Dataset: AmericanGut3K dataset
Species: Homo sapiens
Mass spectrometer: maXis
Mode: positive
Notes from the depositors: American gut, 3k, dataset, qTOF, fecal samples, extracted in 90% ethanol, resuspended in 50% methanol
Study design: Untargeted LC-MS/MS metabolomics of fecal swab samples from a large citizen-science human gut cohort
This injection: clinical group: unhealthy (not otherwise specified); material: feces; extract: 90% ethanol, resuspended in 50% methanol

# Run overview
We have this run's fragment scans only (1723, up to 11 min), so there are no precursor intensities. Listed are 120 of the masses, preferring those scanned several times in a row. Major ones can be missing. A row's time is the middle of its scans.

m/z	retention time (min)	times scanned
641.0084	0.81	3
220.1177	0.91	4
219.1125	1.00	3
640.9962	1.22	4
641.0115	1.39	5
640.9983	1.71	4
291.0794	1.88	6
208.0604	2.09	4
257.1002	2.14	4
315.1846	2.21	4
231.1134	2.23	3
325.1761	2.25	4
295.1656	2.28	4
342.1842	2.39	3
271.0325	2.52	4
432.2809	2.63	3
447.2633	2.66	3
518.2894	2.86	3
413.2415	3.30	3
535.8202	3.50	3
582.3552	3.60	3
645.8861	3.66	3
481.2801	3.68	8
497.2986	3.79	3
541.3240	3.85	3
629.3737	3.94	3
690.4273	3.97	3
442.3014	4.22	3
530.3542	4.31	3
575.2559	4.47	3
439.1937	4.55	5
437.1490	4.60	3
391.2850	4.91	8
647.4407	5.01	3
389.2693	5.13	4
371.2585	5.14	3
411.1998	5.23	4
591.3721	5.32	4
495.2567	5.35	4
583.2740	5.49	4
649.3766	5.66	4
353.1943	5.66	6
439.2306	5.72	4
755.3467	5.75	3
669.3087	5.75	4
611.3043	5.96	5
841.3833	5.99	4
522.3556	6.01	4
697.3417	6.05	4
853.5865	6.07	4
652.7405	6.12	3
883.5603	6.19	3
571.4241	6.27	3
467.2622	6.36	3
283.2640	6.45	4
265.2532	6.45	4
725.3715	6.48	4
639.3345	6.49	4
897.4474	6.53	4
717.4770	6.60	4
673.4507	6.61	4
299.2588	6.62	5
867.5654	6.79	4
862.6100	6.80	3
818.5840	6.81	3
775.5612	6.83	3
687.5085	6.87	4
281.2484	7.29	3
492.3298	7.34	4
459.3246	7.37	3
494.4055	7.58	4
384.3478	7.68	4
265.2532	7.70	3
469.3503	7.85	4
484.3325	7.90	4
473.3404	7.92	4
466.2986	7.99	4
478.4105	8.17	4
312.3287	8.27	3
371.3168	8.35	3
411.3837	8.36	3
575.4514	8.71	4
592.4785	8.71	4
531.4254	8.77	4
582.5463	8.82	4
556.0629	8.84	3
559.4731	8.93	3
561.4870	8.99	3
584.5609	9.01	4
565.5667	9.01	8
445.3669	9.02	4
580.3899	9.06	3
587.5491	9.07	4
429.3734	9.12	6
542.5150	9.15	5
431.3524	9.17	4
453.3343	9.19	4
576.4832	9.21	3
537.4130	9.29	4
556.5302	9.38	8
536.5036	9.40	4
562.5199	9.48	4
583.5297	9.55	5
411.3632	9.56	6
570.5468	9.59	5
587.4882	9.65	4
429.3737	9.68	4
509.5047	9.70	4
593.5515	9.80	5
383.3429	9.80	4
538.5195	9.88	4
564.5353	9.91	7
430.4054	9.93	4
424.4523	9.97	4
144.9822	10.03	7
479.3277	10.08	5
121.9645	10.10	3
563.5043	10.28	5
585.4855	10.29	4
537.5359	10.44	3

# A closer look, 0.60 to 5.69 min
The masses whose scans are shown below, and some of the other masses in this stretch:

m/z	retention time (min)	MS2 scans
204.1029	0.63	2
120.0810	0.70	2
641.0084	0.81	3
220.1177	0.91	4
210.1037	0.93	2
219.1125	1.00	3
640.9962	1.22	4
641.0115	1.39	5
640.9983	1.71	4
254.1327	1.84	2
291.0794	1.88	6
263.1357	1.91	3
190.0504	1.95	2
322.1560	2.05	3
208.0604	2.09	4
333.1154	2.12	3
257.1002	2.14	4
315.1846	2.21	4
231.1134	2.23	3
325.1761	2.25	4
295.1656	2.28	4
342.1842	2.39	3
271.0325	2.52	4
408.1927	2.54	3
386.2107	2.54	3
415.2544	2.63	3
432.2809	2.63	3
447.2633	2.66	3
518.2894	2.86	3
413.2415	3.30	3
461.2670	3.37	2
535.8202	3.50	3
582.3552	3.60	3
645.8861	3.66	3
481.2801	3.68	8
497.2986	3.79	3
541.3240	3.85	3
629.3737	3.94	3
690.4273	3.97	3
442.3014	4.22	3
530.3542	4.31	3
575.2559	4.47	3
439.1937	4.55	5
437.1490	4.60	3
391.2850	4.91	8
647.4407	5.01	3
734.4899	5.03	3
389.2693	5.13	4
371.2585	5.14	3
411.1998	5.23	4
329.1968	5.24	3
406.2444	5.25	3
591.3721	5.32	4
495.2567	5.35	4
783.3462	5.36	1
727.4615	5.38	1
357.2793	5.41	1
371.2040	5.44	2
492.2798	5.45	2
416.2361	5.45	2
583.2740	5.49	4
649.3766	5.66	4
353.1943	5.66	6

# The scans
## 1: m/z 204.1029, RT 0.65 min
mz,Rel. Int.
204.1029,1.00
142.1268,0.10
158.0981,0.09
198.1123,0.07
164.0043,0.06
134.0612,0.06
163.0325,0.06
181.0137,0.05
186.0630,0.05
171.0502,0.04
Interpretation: Ion formula probably C12H14NO2+. A better scan would help confirm this.

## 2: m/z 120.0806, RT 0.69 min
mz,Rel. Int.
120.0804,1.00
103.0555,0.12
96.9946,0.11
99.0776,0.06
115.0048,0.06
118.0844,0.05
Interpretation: The ion is C8H10N+.

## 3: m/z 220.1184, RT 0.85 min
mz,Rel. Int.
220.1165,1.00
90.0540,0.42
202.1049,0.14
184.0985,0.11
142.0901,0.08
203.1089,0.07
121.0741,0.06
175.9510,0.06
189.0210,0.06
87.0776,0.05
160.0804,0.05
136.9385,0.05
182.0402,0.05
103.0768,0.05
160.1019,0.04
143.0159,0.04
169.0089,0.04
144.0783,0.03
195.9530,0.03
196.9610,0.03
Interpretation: Ion C9H18NO5+, likely [M+H]+ of C9H17NO5; structure open.

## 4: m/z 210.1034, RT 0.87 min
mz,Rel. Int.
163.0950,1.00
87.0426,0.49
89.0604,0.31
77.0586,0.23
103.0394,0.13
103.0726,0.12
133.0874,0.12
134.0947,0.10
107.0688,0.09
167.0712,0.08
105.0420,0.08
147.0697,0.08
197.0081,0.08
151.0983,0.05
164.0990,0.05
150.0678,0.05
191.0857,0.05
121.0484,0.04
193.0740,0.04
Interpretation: No confident match or formula.

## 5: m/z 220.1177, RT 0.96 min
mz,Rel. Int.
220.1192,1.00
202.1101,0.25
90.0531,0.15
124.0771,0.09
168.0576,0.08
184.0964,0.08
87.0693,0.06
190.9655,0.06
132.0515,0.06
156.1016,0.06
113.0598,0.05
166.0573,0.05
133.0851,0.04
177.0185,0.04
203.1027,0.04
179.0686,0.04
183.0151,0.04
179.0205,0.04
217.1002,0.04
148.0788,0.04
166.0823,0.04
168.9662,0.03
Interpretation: Ion C9H18NO5+, likely [M+H]+ of C9H17NO5; structure open.

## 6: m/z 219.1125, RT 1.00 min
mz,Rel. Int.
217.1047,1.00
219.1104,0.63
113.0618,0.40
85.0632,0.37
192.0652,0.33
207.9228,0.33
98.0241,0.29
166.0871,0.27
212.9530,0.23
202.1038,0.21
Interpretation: Ion formula probably C12H15N2O2+.

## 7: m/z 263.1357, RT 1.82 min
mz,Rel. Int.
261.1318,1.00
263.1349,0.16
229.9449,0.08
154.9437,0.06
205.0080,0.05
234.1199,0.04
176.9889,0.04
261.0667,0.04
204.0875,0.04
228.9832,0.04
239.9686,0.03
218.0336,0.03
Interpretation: Ion formula probably C12H20N2NaO3+. Another ion of the same compound would help confirm this.

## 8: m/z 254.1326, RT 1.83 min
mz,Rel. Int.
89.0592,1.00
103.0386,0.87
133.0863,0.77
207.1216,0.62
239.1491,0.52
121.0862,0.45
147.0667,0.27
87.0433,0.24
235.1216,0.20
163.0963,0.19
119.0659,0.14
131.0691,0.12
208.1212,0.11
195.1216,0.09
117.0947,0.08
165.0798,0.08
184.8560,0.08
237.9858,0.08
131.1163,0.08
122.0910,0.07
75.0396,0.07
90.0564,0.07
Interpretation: Small ions: 103.0386 C4H7O3+, 89.0592 C4H9O2+, 87.0433 C4H7O2+. Often a marker: 89.0592 (polyethylene glycol unit); isomers are possible.

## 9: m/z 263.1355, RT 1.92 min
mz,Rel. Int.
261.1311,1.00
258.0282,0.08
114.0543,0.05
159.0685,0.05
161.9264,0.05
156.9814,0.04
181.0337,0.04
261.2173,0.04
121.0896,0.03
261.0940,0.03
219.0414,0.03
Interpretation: Ion formula probably C12H20N2NaO3+. Another ion of the same compound would help confirm this.

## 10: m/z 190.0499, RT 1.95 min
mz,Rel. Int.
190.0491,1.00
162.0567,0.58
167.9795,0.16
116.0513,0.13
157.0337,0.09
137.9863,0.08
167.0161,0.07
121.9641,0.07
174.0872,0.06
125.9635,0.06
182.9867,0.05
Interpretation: The ion is C10H8NO3+. A better scan would help confirm this.

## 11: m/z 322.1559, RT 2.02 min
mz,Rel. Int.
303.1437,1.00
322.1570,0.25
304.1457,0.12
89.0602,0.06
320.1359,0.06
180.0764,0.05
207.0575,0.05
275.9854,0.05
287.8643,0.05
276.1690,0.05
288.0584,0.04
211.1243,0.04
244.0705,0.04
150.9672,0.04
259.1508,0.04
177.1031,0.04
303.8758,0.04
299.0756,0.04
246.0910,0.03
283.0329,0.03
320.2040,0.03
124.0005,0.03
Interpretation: Ion formula probably C19H20N3O2+. A better scan would help confirm this.

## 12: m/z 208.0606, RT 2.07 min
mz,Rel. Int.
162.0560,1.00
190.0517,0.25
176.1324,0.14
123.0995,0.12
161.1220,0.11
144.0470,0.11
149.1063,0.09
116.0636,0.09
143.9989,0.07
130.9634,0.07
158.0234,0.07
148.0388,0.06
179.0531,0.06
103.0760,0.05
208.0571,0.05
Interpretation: Ion C10H10NO4+, likely [M+H]+ of C10H9NO4; structure open. A better scan would help confirm this. (p = 0.92).
Assigned peaks:
- 148.0388 = C8H6NO2+
- 162.0560 = C9H8NO2+

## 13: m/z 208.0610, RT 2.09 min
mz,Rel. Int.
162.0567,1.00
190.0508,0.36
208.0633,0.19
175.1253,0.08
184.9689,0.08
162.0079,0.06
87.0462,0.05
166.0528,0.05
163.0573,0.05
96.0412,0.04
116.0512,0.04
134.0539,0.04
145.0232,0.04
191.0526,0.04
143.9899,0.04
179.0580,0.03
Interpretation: The ion is C10H10NO4+. A better scan would help confirm this.

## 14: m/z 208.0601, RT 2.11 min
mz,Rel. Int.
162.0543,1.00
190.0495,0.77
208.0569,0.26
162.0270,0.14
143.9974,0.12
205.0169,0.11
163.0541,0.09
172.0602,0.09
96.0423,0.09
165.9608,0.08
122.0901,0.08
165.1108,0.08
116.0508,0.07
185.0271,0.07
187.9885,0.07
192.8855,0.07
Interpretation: The ion is C10H10NO4+. A better scan would help confirm this. (p = 0.95).
Possible structures for C10H9NO4 [M+H]+ (probability):
- 2-methyl-5,6-dioxo-1,3-dihydroindole-2-carboxylic acid, CC1(C(=O)O)CC2=CC(=O)C(=O)C=C2N1 (0.09)
- JS-1, O=C(O)C1Cc2cc(O)c(O)cc2C=N1 (0.04)
- 2-hydroxy-2-(2-oxo-1,3-dihydroindol-7-yl)acetic acid, O=C1Cc2cccc(C(O)C(=O)O)c2N1 (0.03)
- 2-(2,4-dihydroxy-1H-indol-3-yl)acetic acid, O=C(O)Cc1c(O)[nH]c2cccc(O)c12 (0.03)
- other (0.81)
Assigned peaks:
- 162.0543 = C9H8NO2+
- 190.0495 = C10H8NO3+

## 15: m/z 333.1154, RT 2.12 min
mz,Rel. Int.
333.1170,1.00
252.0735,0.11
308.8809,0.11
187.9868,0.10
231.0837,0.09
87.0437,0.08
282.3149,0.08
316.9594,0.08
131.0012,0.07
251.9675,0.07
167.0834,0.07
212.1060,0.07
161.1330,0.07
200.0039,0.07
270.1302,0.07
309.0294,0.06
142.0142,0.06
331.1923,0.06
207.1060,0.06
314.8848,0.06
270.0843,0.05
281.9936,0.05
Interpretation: Ion formula probably C12H22NaO9+. A better scan would help confirm this.

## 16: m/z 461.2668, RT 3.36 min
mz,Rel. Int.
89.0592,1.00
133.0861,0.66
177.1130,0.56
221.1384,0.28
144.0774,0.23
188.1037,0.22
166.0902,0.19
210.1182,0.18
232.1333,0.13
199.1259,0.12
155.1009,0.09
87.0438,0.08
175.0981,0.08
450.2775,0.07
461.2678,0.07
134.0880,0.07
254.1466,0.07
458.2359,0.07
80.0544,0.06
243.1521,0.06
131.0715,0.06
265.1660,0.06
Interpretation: Small ions: 89.0592 C4H9O2+, 87.0438 C4H7O2+. Often a marker: 89.0592 (polyethylene glycol unit); isomers are possible.

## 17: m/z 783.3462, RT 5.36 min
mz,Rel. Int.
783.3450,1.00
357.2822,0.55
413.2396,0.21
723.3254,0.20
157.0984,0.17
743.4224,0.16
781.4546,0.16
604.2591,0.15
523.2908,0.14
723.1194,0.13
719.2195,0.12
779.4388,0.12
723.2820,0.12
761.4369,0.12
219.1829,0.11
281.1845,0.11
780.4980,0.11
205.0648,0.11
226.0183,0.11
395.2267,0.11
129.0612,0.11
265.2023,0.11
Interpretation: Ion formula probably C36H56NaO17+. A better scan would help confirm this.

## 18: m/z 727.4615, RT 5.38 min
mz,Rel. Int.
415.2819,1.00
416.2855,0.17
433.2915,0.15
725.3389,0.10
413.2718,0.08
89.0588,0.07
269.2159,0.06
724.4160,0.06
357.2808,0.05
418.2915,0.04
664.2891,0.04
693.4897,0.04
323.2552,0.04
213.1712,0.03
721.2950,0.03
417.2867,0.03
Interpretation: Ion formula probably C41H69NaO7P+. Another ion of the same compound would help confirm this. (p = 0.52).
Assigned peaks:
- 357.2808 = C24H37O2+

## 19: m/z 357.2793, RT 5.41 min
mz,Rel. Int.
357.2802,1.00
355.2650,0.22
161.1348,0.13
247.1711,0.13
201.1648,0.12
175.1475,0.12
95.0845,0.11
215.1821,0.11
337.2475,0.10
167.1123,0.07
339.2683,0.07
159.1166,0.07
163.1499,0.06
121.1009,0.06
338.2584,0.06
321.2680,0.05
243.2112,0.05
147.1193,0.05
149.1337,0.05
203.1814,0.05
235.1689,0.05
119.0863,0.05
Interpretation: The ion is C24H37O2+. May be an in-source fragment.

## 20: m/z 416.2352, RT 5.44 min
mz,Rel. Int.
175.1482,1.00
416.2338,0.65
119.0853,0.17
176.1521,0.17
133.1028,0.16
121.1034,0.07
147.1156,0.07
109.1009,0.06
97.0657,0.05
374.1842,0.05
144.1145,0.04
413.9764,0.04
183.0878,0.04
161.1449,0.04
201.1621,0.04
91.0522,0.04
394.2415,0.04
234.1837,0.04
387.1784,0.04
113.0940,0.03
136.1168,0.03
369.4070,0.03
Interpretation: Ion C23H34N3O2S+, likely [M+H]+ of C23H33N3O2S; structure open. A better scan would help confirm this. (p = 0.76).
Possible structures for C23H33N3O2S [M+H]+ (probability):
- Cc1cc(C(C)(C)C)cc(C)c1CN1CCN(c2ccc(S(N)(=O)=O)cc2)CC1 (0.11)
- other (0.89)
Assigned peaks:
- 97.0657 = C6H9O+
- 109.1009 = C8H13+
- 119.0853 = C9H11+
- 175.1482 = C13H19+
- 416.2338 = C23H34N3O2S+ (precursor)

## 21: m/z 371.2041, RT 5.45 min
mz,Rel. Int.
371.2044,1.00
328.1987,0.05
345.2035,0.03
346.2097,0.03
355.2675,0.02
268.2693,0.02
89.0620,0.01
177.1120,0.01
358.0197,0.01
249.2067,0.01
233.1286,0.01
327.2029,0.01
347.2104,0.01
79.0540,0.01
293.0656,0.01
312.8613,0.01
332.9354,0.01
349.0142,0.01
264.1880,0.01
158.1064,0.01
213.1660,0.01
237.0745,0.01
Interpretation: Mass differences fit HNCO to 328.1987. Small ions: 79.0540 C6H7+.

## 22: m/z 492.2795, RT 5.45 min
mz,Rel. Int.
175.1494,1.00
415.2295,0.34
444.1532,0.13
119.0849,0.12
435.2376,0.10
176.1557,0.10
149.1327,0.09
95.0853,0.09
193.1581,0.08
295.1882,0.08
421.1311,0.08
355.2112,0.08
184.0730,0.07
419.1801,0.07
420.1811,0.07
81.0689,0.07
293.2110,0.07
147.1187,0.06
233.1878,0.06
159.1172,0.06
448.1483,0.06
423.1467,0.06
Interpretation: Ion C23H42NO10+, likely [M+NH4]+ of C23H38O10; structure open. A better scan would help confirm this. (p = 0.87).
Assigned peaks:
- 81.0689 = C6H9+
- 95.0853 = C7H11+
- 119.0849 = C9H11+
- 149.1327 = C11H17+
- 159.1172 = C12H15+
- 175.1494 = C13H19+
- 193.1581 = C13H21O+
- 293.2110 = C18H29O3+
- 355.2112 = C19H31O6+

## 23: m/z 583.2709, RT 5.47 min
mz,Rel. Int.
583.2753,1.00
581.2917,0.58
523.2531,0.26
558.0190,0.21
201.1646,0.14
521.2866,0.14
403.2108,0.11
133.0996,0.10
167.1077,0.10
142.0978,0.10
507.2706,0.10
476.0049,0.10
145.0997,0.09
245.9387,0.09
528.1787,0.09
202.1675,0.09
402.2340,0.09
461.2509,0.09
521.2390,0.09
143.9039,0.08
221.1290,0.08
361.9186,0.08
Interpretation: Ion formula probably C27H44NaO12+. A better scan would help confirm this.

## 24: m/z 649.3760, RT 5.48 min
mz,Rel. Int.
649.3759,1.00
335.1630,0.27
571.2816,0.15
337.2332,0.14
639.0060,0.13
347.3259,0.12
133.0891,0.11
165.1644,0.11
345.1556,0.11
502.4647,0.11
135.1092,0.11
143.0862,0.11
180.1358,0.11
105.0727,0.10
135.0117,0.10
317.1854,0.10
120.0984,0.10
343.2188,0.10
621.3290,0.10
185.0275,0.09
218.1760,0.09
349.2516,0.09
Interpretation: Ion formula probably C30H58NaO13+. A better scan would help confirm this.

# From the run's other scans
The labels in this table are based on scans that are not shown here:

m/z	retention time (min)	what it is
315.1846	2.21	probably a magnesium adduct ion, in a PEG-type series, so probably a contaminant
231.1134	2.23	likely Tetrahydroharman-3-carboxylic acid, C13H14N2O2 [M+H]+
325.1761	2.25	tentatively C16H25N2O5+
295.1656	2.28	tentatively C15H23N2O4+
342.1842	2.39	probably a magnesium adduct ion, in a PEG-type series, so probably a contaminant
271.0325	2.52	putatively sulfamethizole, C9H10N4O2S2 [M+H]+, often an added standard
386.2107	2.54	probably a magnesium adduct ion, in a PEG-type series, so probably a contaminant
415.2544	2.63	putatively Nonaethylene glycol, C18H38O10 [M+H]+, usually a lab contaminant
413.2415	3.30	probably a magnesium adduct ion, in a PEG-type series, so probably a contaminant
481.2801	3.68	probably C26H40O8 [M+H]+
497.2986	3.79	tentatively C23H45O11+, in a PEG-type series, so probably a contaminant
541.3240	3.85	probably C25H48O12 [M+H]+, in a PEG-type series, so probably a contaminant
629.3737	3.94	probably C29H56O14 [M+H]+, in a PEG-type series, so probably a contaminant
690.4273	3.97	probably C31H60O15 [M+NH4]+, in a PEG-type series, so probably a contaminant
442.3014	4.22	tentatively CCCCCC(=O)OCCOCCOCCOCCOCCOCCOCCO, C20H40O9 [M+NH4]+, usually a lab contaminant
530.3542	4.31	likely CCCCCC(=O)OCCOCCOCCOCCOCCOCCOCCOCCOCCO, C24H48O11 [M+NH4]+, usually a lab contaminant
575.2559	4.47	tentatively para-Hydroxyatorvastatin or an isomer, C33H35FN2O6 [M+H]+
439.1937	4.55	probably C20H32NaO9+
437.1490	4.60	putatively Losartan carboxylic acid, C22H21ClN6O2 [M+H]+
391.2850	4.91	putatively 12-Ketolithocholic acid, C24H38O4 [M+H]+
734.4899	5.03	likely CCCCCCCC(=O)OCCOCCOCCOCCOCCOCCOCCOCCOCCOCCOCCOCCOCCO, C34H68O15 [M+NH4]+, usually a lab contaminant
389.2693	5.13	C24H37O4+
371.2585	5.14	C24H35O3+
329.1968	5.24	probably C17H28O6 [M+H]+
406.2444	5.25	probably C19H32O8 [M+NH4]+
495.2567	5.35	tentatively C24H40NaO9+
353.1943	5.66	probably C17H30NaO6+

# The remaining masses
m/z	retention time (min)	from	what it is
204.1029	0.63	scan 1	tentatively C12H14NO2+
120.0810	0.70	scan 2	probably C8H10N+
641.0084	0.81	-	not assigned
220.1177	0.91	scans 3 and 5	probably C9H17NO5 [M+H]+
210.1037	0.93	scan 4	not assigned
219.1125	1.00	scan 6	tentatively C12H15N2O2+
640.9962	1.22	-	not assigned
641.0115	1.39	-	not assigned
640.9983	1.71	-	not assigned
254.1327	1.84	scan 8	not assigned
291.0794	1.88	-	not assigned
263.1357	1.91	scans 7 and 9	tentatively C12H20N2NaO3+
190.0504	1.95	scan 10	probably C10H8NO3+
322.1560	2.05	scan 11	tentatively C19H20N3O2+
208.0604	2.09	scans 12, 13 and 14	probably C10H9NO4 [M+H]+
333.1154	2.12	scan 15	tentatively C12H22NaO9+
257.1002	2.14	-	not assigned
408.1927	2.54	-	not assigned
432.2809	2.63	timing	probably [M+NH4]+ of the molecule that gives 415.2544 (putatively Nonaethylene glycol), usually a lab contaminant
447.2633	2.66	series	likely an ethoxylated polymer, one of a series 44.026 Da apart in neutral mass
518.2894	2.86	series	likely an ethoxylated polymer, one of a series 44.026 Da apart in neutral mass
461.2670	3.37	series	likely an ethoxylated polymer, one of a series 44.026 Da apart in neutral mass
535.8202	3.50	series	likely an ethoxylated polymer, one of a series 44.026 Da apart in neutral mass
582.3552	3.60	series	likely an ethoxylated polymer, one of a series 44.026 Da apart in neutral mass
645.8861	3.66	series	likely an ethoxylated polymer, one of a series 44.026 Da apart in neutral mass
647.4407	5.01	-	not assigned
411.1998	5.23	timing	probably [M+Na]+ of the molecule that gives 406.2444 (C19H32O8)
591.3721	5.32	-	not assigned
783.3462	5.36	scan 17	tentatively C36H56NaO17+
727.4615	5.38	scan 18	tentatively C41H69NaO7P+
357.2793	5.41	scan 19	probably C24H37O2+
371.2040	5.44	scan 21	not assigned
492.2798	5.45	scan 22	probably C23H38O10 [M+NH4]+
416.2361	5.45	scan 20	probably C23H33N3O2S [M+H]+
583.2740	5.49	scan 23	tentatively C27H44NaO12+
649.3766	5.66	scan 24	tentatively C30H58NaO13+, in a PEG-type series, so probably a contaminant

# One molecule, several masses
- At 2.63 min, 2 masses probably come from one molecule, putatively Nonaethylene glycol (C18H38O10), usually a lab contaminant: 415.2544 [M+H]+ and 432.2809 [M+NH4]+.
- At 5.25 min, 2 masses probably come from one molecule, C19H32O8: 406.2444 [M+NH4]+ and 411.1998 [M+Na]+.